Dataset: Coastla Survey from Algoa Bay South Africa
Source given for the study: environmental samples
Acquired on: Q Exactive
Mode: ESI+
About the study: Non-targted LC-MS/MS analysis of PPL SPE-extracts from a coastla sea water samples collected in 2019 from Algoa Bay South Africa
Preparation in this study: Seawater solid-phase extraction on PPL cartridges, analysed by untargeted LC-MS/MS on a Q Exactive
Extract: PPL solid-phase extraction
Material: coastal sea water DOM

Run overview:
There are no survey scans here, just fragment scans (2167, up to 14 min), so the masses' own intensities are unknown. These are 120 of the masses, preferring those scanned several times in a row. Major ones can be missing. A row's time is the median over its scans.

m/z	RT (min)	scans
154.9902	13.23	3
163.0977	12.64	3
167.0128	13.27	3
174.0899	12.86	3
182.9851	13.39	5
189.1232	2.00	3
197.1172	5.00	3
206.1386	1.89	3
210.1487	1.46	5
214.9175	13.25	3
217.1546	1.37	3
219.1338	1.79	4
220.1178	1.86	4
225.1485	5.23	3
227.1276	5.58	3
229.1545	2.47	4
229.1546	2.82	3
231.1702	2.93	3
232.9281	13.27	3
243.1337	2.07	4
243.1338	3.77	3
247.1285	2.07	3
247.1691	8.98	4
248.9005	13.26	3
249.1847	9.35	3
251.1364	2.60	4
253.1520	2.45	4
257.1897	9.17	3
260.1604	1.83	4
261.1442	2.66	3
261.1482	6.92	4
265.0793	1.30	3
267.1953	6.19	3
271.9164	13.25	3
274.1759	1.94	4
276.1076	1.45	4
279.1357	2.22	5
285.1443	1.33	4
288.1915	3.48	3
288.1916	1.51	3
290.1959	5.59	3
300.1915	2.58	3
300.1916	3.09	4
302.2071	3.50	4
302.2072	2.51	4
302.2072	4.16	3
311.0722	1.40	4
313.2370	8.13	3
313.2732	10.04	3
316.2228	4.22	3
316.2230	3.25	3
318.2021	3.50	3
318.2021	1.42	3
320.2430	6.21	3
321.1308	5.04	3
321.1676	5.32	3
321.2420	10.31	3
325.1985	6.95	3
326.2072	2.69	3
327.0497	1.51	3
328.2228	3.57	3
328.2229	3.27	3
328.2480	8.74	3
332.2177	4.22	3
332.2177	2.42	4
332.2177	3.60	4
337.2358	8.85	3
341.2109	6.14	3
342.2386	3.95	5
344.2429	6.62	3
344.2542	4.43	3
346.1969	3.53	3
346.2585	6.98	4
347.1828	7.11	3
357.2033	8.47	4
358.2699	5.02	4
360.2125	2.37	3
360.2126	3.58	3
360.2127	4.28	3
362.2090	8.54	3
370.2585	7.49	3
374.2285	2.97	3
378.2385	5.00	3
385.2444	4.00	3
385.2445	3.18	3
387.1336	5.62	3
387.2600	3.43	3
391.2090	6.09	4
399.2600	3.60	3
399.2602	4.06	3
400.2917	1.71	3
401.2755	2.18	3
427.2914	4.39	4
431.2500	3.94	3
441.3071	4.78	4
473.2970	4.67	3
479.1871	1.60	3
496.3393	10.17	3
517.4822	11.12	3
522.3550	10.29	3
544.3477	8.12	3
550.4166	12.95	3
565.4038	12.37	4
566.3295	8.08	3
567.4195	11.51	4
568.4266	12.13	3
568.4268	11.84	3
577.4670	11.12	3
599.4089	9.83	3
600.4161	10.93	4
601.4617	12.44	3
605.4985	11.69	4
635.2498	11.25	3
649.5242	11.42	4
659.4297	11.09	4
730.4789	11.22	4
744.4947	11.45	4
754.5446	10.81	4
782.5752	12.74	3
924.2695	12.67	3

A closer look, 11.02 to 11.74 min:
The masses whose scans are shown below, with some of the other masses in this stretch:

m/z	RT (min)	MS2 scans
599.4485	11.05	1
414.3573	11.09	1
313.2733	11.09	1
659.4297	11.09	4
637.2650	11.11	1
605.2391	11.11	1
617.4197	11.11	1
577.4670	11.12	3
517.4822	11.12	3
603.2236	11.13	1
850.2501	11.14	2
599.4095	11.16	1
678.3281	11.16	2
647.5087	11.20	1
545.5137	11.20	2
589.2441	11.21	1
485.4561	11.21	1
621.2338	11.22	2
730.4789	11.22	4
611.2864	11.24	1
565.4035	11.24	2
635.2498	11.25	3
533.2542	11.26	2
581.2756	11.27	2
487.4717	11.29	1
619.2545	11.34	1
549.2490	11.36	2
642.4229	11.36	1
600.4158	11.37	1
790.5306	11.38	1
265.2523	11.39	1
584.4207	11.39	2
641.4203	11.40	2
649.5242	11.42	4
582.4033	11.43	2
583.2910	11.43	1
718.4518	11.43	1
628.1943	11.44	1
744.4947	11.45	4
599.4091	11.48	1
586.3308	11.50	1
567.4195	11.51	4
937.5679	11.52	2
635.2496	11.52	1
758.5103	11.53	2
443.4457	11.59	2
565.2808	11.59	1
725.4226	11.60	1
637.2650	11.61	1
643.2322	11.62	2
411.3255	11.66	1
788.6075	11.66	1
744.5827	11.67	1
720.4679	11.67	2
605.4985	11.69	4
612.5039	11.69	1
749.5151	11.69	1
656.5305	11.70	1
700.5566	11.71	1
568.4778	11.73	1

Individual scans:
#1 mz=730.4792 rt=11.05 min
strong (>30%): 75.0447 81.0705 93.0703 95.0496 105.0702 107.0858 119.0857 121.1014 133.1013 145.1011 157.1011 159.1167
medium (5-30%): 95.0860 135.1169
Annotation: Low-mass fragments fit 157.1011 C12H13+, 145.1011 C11H13+, 133.1013 C10H13+, 119.0857 C9H11+, 107.0858 C8H11+. No formula scored well. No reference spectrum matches.

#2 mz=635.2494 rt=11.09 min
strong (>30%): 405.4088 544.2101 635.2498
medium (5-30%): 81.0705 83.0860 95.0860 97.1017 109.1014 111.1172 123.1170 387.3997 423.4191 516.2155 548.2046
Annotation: Low-mass fragments fit 123.1170 C9H15+, 109.1014 C8H13+, 97.1017 C7H13+, 95.0860 C7H11+, 83.0860 C6H11+. No formula scored well. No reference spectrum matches.

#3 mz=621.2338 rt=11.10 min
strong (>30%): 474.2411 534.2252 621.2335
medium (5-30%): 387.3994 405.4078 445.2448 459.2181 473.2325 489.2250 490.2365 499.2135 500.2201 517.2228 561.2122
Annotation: Candidate ion formulas, none certain: C35H33N4O7+ 0.11. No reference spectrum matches.

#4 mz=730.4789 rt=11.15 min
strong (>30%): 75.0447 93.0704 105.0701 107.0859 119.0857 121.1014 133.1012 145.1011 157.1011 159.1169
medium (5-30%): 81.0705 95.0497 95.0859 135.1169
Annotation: Low-mass fragments fit 157.1011 C12H13+, 145.1011 C11H13+, 133.1012 C10H13+, 119.0857 C9H11+, 75.0447 C3H7O2+. Candidate ion formulas, none certain: C42H69NO7P+ 0.27. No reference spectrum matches.

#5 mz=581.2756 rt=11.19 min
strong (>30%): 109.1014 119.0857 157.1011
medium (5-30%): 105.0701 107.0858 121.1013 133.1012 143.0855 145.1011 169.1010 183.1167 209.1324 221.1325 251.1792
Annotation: Low-mass fragments fit 157.1011 C12H13+, 145.1011 C11H13+, 119.0857 C9H11+, 109.1014 C8H13+, 107.0858 C8H11+. Candidate ion formulas, none certain: C33H41O9+ 0.19; C34H37N4O5+ 0.10. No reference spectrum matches.

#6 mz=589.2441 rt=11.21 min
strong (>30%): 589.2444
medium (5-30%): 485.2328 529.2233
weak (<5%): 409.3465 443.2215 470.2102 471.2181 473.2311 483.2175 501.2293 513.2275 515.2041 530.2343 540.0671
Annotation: Mass differences fit C2H4O2 to 529.2233. Peaks explained: 529.2233 C33H29N4O3+, 513.2275 C33H29N4O2+. Ion formula probably C35H33N4O5+. (p = 0.54).
Structure candidates for C35H32N4O5 [M+H]+, most likely first:
  C=CC1=C(C)c2cc3[nH]c(c(C=CC(=O)O)c3C)c3c4nc(cc5[nH]c(cc1n2)c(C)c5CC)C(C)=C4C(=O)C3C(=O)OC (27%)
  not listed (73%)

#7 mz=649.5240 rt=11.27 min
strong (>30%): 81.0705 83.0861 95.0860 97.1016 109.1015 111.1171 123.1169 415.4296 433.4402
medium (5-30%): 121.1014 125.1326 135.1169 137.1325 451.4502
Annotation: Assigned ions: 97.1016 C7H13+, 95.0860 C7H11+, 81.0705 C6H9+. Ion formula C36H73O9+; adduct and structure open. (p = 0.99)

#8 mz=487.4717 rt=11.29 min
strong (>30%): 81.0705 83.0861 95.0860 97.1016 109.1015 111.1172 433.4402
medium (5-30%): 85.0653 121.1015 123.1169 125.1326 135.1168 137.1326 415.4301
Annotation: Mass differences fit 3 H2O to 433.4402. Fragments: 433.4402 C30H57O+, 109.1015 C8H13+, 97.1016 C7H13+, 95.0860 C7H11+, 83.0861 C6H11+, 81.0705 C6H9+. Tentatively triacontane-1,3,27,29-tetrol, CC(O)CC(O)CCCCCCCCCCCCCCCCCCCCCCCC(O)CCO or a related isomer (C30H62O4, [M+H]+). (p = 0.51).
Structure candidates for C30H62O4 [M+H]+, most likely first:
  triacontane-1,3,27,29-tetrol, CC(O)CC(O)CCCCCCCCCCCCCCCCCCCCCCCC(O)CCO (14%)
  not listed (86%)

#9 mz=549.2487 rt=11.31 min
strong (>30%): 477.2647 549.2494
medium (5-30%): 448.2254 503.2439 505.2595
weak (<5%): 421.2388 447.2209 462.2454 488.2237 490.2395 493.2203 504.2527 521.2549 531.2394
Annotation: Mass differences fit H2O to 531.2394, CO2 to 505.2595, CH2O2 to 503.2439. Fragments: 505.2595 C32H33N4O2+, 503.2439 C32H31N4O2+, 477.2647 C31H33N4O+. Tentatively C=Cc1c(C)c2cc3nc4c5c6nc(cc7[nH]c(cc1[nH]2)c(C)c7CC)C(C)=C6C(=O)OC5(O)C(=O)CCC4C3C or a related isomer (C33H32N4O4, [M+H]+). (p = 0.51). Likely class: Tetrapyrroles and derivatives.
Structure candidates for C33H32N4O4 [M+H]+, most likely first:
  C=Cc1c(C)c2cc3nc4c5c6nc(cc7[nH]c(cc1[nH]2)c(C)c7CC)C(C)=C6C(=O)OC5(O)C(=O)CCC4C3C (35%)
  C=CC1=C(C)c2cc3[nH]c(c4c5[nH]c(cc6nc(cc1n2)C(C)=C6CC)c(C)c5C(=O)OC4=O)C(CCC=O)C3C (in silico) (4%)
  not listed (61%)

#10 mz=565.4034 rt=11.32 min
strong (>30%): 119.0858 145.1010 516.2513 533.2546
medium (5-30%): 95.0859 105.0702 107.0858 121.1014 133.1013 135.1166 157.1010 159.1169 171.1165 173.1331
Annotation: C40H53O2+; most likely C40H52O2 as [M+H]+. No structure assigned. (p = 0.84).
Structure candidates for C40H52O2 [M+H]+, most likely first:
  CC(C#CC1=C(C)CC(O)CC1(C)C)=CC=CC(C)=CC=CC=C(C)C=CC=C(C)C#CC1C(C)=CC(O)CC1(C)C (21%)
  CC(C=CC=C(C)C=CC1=C(C)CCCC1(C)C)=CC=CC=C(C)C=C1C=C(C=CC2=C(C)CCCC2(C)C)C(=O)O1 (4%)
  not listed (75%)

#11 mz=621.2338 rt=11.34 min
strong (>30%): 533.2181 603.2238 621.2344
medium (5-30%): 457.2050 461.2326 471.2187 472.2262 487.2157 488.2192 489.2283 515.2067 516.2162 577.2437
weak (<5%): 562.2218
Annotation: Mass differences fit H2O to 603.2238. Peaks explained: 603.2238 C35H31N4O6+, 577.2437 C34H33N4O5+, 533.2181 C32H29N4O4+. C35H33N4O7+; most likely C35H32N4O7 as [M+H]+. No structure assigned. (p = 0.84)

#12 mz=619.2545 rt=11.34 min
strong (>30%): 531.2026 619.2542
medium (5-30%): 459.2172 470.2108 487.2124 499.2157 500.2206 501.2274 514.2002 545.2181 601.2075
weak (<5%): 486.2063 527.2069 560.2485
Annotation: Mass differences fit C5H8O4 to 487.2124. Fragment formulas: 545.2181 C33H29N4O4+, 531.2026 C32H27N4O4+, 527.2069 C33H27N4O3+, 486.2063 C33H28NO3+. Ion formula probably C36H35N4O6+. (p = 0.57)

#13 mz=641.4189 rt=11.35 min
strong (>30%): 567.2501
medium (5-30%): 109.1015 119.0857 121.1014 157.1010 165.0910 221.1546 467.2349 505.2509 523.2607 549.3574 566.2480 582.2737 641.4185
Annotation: C42H57O5+; most likely C42H56O5 as [M+H]+. No structure assigned. This scan alone may not settle the call. (p = 0.72).
Structure candidates for C42H58O6 [M+H-H2O]+, most likely first:
  Fucoxanthin, CC(=O)OC1CC(C)(C)C(=C=CC(C)=CC=CC(C)=CC=CC=C(C)C=CC=C(C)C(=O)CC23OC2(C)CC(O)CC3(C)C)C(C)(O)C1 (18%)
  not listed (82%)

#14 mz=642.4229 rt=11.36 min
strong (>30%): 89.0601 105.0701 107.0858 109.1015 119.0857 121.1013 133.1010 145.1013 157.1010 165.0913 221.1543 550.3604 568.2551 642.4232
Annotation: Ion formula probably C42H57O5+. What was isolated is the M+1 isotope of that ion. (p = 0.88)

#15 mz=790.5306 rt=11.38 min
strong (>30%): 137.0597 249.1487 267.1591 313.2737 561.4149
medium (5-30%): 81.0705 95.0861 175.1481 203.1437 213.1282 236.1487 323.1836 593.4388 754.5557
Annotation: Mass differences fit HCl to 754.5557. Low-mass fragments fit 95.0861 C7H11+. No formula scored well. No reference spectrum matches.

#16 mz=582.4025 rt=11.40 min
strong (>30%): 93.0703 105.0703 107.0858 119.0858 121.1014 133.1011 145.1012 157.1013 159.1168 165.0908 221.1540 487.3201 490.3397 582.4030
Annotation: Ion formula probably C40H53O3+. What was isolated is the M+1 isotope of that ion. (p = 0.89)

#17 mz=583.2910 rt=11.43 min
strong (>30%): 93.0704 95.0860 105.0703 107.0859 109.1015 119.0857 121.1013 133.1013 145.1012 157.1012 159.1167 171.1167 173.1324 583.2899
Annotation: Low-mass fragments fit 157.1012 C12H13+, 145.1012 C11H13+, 133.1013 C10H13+, 119.0857 C9H11+, 107.0859 C8H11+. Candidate ion formulas, none certain: C33H43O9+ 0.23; C34H39N4O5+ 0.10. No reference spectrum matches.

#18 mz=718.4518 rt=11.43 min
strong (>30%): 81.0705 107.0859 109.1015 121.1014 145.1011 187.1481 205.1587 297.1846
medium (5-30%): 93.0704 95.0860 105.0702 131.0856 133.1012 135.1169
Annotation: C40H64NO10+; most likely C40H60O10 as [M+NH4]+. No structure assigned. (p = 0.85)

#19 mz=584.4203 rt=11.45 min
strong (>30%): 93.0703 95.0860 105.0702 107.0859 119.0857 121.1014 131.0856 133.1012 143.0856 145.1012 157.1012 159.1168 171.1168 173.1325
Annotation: Low-mass fragments fit 157.1012 C12H13+, 145.1012 C11H13+, 133.1012 C10H13+, 119.0857 C9H11+, 107.0859 C8H11+. Candidate ion formulas, none certain: C38H54N3O2+ 0.43. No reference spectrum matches.

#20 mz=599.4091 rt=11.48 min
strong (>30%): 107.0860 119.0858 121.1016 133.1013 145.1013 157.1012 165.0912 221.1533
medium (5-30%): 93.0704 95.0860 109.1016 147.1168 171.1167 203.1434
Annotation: Assigned ions: 221.1533 C14H21O2+, 119.0858 C9H11+. Ion formula probably C40H55O4+. (p = 0.81)

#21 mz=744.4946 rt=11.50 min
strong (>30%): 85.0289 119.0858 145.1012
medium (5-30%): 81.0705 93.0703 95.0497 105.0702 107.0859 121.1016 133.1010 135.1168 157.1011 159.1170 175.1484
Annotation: Low-mass fragments fit 145.1012 C11H13+, 133.1010 C10H13+, 119.0858 C9H11+, 107.0859 C8H11+, 85.0289 C4H5O2+. No formula scored well. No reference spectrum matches.

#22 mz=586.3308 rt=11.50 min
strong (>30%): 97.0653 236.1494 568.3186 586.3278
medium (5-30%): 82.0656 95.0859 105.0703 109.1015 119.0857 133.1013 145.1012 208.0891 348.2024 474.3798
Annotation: Low-mass fragments fit 145.1012 C11H13+, 119.0857 C9H11+, 97.0653 C6H9O+, 95.0859 C7H11+, 82.0656 C5H8N+. No formula scored well. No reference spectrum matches.

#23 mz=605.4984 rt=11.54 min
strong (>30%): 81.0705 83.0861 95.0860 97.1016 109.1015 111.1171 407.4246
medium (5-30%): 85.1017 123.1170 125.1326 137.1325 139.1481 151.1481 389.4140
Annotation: Assigned product ions: 407.4246 C28H55O+, 111.1171 C8H15+, 97.1016 C7H13+, 95.0860 C7H11+, 83.0861 C6H11+, 81.0705 C6H9+. Tentatively CC(O)CCCCCCCCCCCCCCCCCCCCCCCC(O)CCOC1OC(CO)C(O)C(O)C1O or a related isomer (C34H68O8, [M+H]+). (p = 0.65)

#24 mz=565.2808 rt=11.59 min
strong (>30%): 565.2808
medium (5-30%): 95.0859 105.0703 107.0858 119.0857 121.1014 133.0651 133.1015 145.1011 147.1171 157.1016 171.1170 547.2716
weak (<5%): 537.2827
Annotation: Mass differences fit H2O to 547.2716. Low-mass fragments fit 145.1011 C11H13+, 133.1015 C10H13+, 119.0857 C9H11+, 105.0703 C8H9+, 95.0859 C7H11+. Candidate ion formulas, none certain: C34H37N4O4+ 0.48; C30H45O8S+ 0.09. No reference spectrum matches.

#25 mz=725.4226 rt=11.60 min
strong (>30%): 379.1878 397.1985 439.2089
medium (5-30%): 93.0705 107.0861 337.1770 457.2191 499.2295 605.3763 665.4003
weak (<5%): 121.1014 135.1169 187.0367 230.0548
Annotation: C40H62NaO10+; most likely C40H62O10 as [M+Na]+. No structure assigned. Another ion of the same compound would help confirm this. (p = 0.72)

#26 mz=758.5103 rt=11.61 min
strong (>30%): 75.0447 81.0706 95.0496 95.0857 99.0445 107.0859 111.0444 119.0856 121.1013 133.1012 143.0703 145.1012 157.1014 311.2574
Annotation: Low-mass fragments fit 145.1012 C11H13+, 133.1012 C10H13+, 119.0856 C9H11+, 107.0859 C8H11+, 99.0445 C5H7O2+. No formula scored well. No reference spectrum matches.

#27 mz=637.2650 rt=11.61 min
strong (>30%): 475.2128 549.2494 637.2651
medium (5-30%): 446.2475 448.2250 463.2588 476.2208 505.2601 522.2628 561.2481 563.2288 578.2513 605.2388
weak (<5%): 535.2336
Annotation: Mass differences fit CH4O to 605.2388, C6H10O5 to 475.2128. Ion formula probably C36H37N4O7+. This spectrum alone may not be enough to confirm it. (p = 0.55)

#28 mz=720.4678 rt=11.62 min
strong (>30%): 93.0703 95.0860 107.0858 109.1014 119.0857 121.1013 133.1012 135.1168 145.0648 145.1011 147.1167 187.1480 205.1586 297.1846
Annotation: Appears at about the same time as scan 25, and the two masses fit one molecule, C40H62O10, as [M+Na]+ there and [M+NH4]+ here. The ion is then C40H66NO10+.

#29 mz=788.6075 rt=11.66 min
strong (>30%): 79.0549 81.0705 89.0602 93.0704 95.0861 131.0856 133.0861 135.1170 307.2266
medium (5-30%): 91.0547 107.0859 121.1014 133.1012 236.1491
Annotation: Low-mass fragments fit 135.1170 C10H15+, 133.0861 C6H13O3+, 93.0704 C7H9+, 89.0602 C4H9O2+, 81.0705 C6H9+. Often a marker: 133.0861 (polyethylene glycol unit), 89.0602 (polyethylene glycol unit); isomers are possible. No formula scored well. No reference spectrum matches.

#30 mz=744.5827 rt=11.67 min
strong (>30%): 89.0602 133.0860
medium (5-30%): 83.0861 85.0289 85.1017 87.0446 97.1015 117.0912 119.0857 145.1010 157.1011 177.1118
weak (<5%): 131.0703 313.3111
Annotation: Fragments: 177.1118 C8H17O4+, 133.0860 C6H13O3+, 89.0602 C4H9O2+, 87.0446 C4H7O2+, 85.1017 C6H13+, 85.0289 C4H5O2+. Tentatively CCCCCCCCCCCCCCCCOCCOCCOCCOCCOCCOCCOCCOCCOCCOCCOCCO or a related isomer (C38H78O12, [M+NH4]+). (p = 0.60)

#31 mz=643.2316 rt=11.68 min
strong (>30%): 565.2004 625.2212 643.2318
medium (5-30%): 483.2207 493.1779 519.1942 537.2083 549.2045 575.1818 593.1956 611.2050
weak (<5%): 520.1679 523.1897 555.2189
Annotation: Mass differences fit H2O to 625.2212. Candidate ion formulas, none certain: C26H40N2NaO15+ 0.14. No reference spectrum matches.

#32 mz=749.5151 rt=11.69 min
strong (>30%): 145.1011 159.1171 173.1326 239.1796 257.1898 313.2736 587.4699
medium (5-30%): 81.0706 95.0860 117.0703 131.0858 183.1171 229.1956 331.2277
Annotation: Low-mass fragments fit 173.1326 C13H17+, 159.1171 C12H15+, 145.1011 C11H13+, 117.0703 C9H9+, 95.0860 C7H11+. Candidate ion formulas, none certain: C38H73N2O12+ 0.35. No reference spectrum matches.

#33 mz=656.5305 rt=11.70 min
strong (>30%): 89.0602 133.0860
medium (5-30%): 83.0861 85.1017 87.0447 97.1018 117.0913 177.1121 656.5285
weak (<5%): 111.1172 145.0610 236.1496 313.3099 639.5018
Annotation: Assigned product ions: 117.0913 C6H13O2+, 111.1172 C8H15+, 97.1018 C7H13+, 87.0447 C4H7O2+, 85.1017 C6H13+, 83.0861 C6H11+. Tentatively CCCCCCCCCCCCCCCCOCCOCCOCCOCCOCCOCCOCCOCCOCCO or a related isomer (C34H70O10, [M+NH4]+). (p = 0.66)

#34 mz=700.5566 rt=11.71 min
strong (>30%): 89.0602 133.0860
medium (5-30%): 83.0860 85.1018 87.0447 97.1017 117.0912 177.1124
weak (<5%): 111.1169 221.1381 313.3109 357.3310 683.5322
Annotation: Fragments: 133.0860 C6H13O3+, 89.0602 C4H9O2+, 85.1018 C6H13+. Tentatively CCCCCCCCCCCCCCCCOCCOCCOCCOCCOCCOCCOCCOCCOCCOCCO or a related isomer (C36H74O11, [M+NH4]+). (p = 0.50)

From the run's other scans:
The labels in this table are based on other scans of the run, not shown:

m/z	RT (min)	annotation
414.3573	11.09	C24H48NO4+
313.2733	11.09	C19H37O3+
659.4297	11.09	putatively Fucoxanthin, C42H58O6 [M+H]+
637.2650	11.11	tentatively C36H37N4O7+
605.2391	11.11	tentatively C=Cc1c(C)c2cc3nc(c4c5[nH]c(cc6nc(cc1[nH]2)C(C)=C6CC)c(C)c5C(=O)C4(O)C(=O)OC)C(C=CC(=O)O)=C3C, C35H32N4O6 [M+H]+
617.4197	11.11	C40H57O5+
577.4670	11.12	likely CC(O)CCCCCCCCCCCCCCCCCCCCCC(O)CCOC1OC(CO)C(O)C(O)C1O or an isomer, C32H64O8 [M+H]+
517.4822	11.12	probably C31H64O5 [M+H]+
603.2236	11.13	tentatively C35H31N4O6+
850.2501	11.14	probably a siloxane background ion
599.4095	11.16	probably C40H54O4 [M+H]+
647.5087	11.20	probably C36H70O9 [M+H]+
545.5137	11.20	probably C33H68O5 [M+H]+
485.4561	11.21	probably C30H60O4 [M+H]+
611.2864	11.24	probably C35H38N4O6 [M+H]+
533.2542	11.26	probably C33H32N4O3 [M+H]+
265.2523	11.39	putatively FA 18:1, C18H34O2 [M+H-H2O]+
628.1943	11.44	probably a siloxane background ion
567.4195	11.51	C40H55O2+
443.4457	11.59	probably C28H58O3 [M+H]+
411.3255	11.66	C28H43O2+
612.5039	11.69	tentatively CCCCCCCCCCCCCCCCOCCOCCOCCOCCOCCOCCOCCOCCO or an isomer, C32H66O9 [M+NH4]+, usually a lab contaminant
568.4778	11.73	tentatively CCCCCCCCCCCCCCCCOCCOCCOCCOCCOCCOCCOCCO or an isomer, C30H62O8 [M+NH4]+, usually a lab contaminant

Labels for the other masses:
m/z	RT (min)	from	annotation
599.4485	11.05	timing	probably [M+Na]+ of the molecule that gives 577.4670 (C32H64O8)
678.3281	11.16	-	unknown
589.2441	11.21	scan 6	tentatively C35H33N4O5+
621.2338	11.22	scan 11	probably C35H32N4O7 [M+H]+
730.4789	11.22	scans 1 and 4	unknown
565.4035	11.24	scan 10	probably C40H52O2 [M+H]+
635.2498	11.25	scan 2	unknown
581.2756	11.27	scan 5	unknown
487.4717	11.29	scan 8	tentatively triacontane-1,3,27,29-tetrol or an isomer, C30H62O4 [M+H]+
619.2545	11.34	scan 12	tentatively C36H35N4O6+
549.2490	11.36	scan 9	tentatively C=Cc1c(C)c2cc3nc4c5c6nc(cc7[nH]c(cc1[nH]2)c(C)c7CC)C(C)=C6C(=O)OC5(O)C(=O)CCC4C3C or an isomer, C33H32N4O4 [M+H]+
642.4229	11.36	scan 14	perhaps an isotope peak of C42H57O5+
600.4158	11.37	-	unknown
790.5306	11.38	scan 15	unknown
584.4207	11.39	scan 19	unknown
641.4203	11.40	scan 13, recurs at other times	probably C42H56O5 [M+H]+ (perhaps background, or a peak's tail)
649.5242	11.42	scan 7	C36H73O9+
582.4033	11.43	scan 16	perhaps an isotope peak of C40H53O3+
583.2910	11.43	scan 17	unknown
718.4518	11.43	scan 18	probably C40H60O10 [M+NH4]+
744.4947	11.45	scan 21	unknown
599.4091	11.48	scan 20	tentatively C40H55O4+
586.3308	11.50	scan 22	unknown
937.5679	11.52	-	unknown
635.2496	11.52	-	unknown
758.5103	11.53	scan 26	unknown
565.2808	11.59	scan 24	unknown
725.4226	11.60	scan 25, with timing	probably [M+Na]+ of the molecule that gives 720.4679 (C40H62O10)
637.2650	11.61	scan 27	tentatively C36H37N4O7+
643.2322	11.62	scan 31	unknown
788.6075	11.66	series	likely an ethoxylated polymer, in a series 44.026 Da apart in neutral mass
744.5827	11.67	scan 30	tentatively CCCCCCCCCCCCCCCCOCCOCCOCCOCCOCCOCCOCCOCCOCCOCCOCCO or an isomer, C38H78O12 [M+NH4]+, usually a lab contaminant
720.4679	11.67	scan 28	probably C40H62O10 [M+NH4]+
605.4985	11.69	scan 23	tentatively CC(O)CCCCCCCCCCCCCCCCCCCCCCCC(O)CCOC1OC(CO)C(O)C(O)C1O or an isomer, C34H68O8 [M+H]+
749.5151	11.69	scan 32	unknown
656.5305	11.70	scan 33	tentatively CCCCCCCCCCCCCCCCOCCOCCOCCOCCOCCOCCOCCOCCOCCO or an isomer, C34H70O10 [M+NH4]+, usually a lab contaminant
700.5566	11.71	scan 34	tentatively CCCCCCCCCCCCCCCCOCCOCCOCCOCCOCCOCCOCCOCCOCCOCCO or an isomer, C36H74O11 [M+NH4]+, usually a lab contaminant

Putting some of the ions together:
- At 11.12 min, 2 masses probably come from one molecule, likely CC(O)CCCCCCCCCCCCCCCCCCCCCC(O)CCOC1OC(CO)C(O)C(O)C1O or an isomer (C32H64O8): 577.4670 [M+H]+ and 599.4485 [M+Na]+.
- At 11.67 min, 2 masses probably come from one molecule, C40H62O10: 720.4679 [M+NH4]+ and 725.4226 [M+Na]+.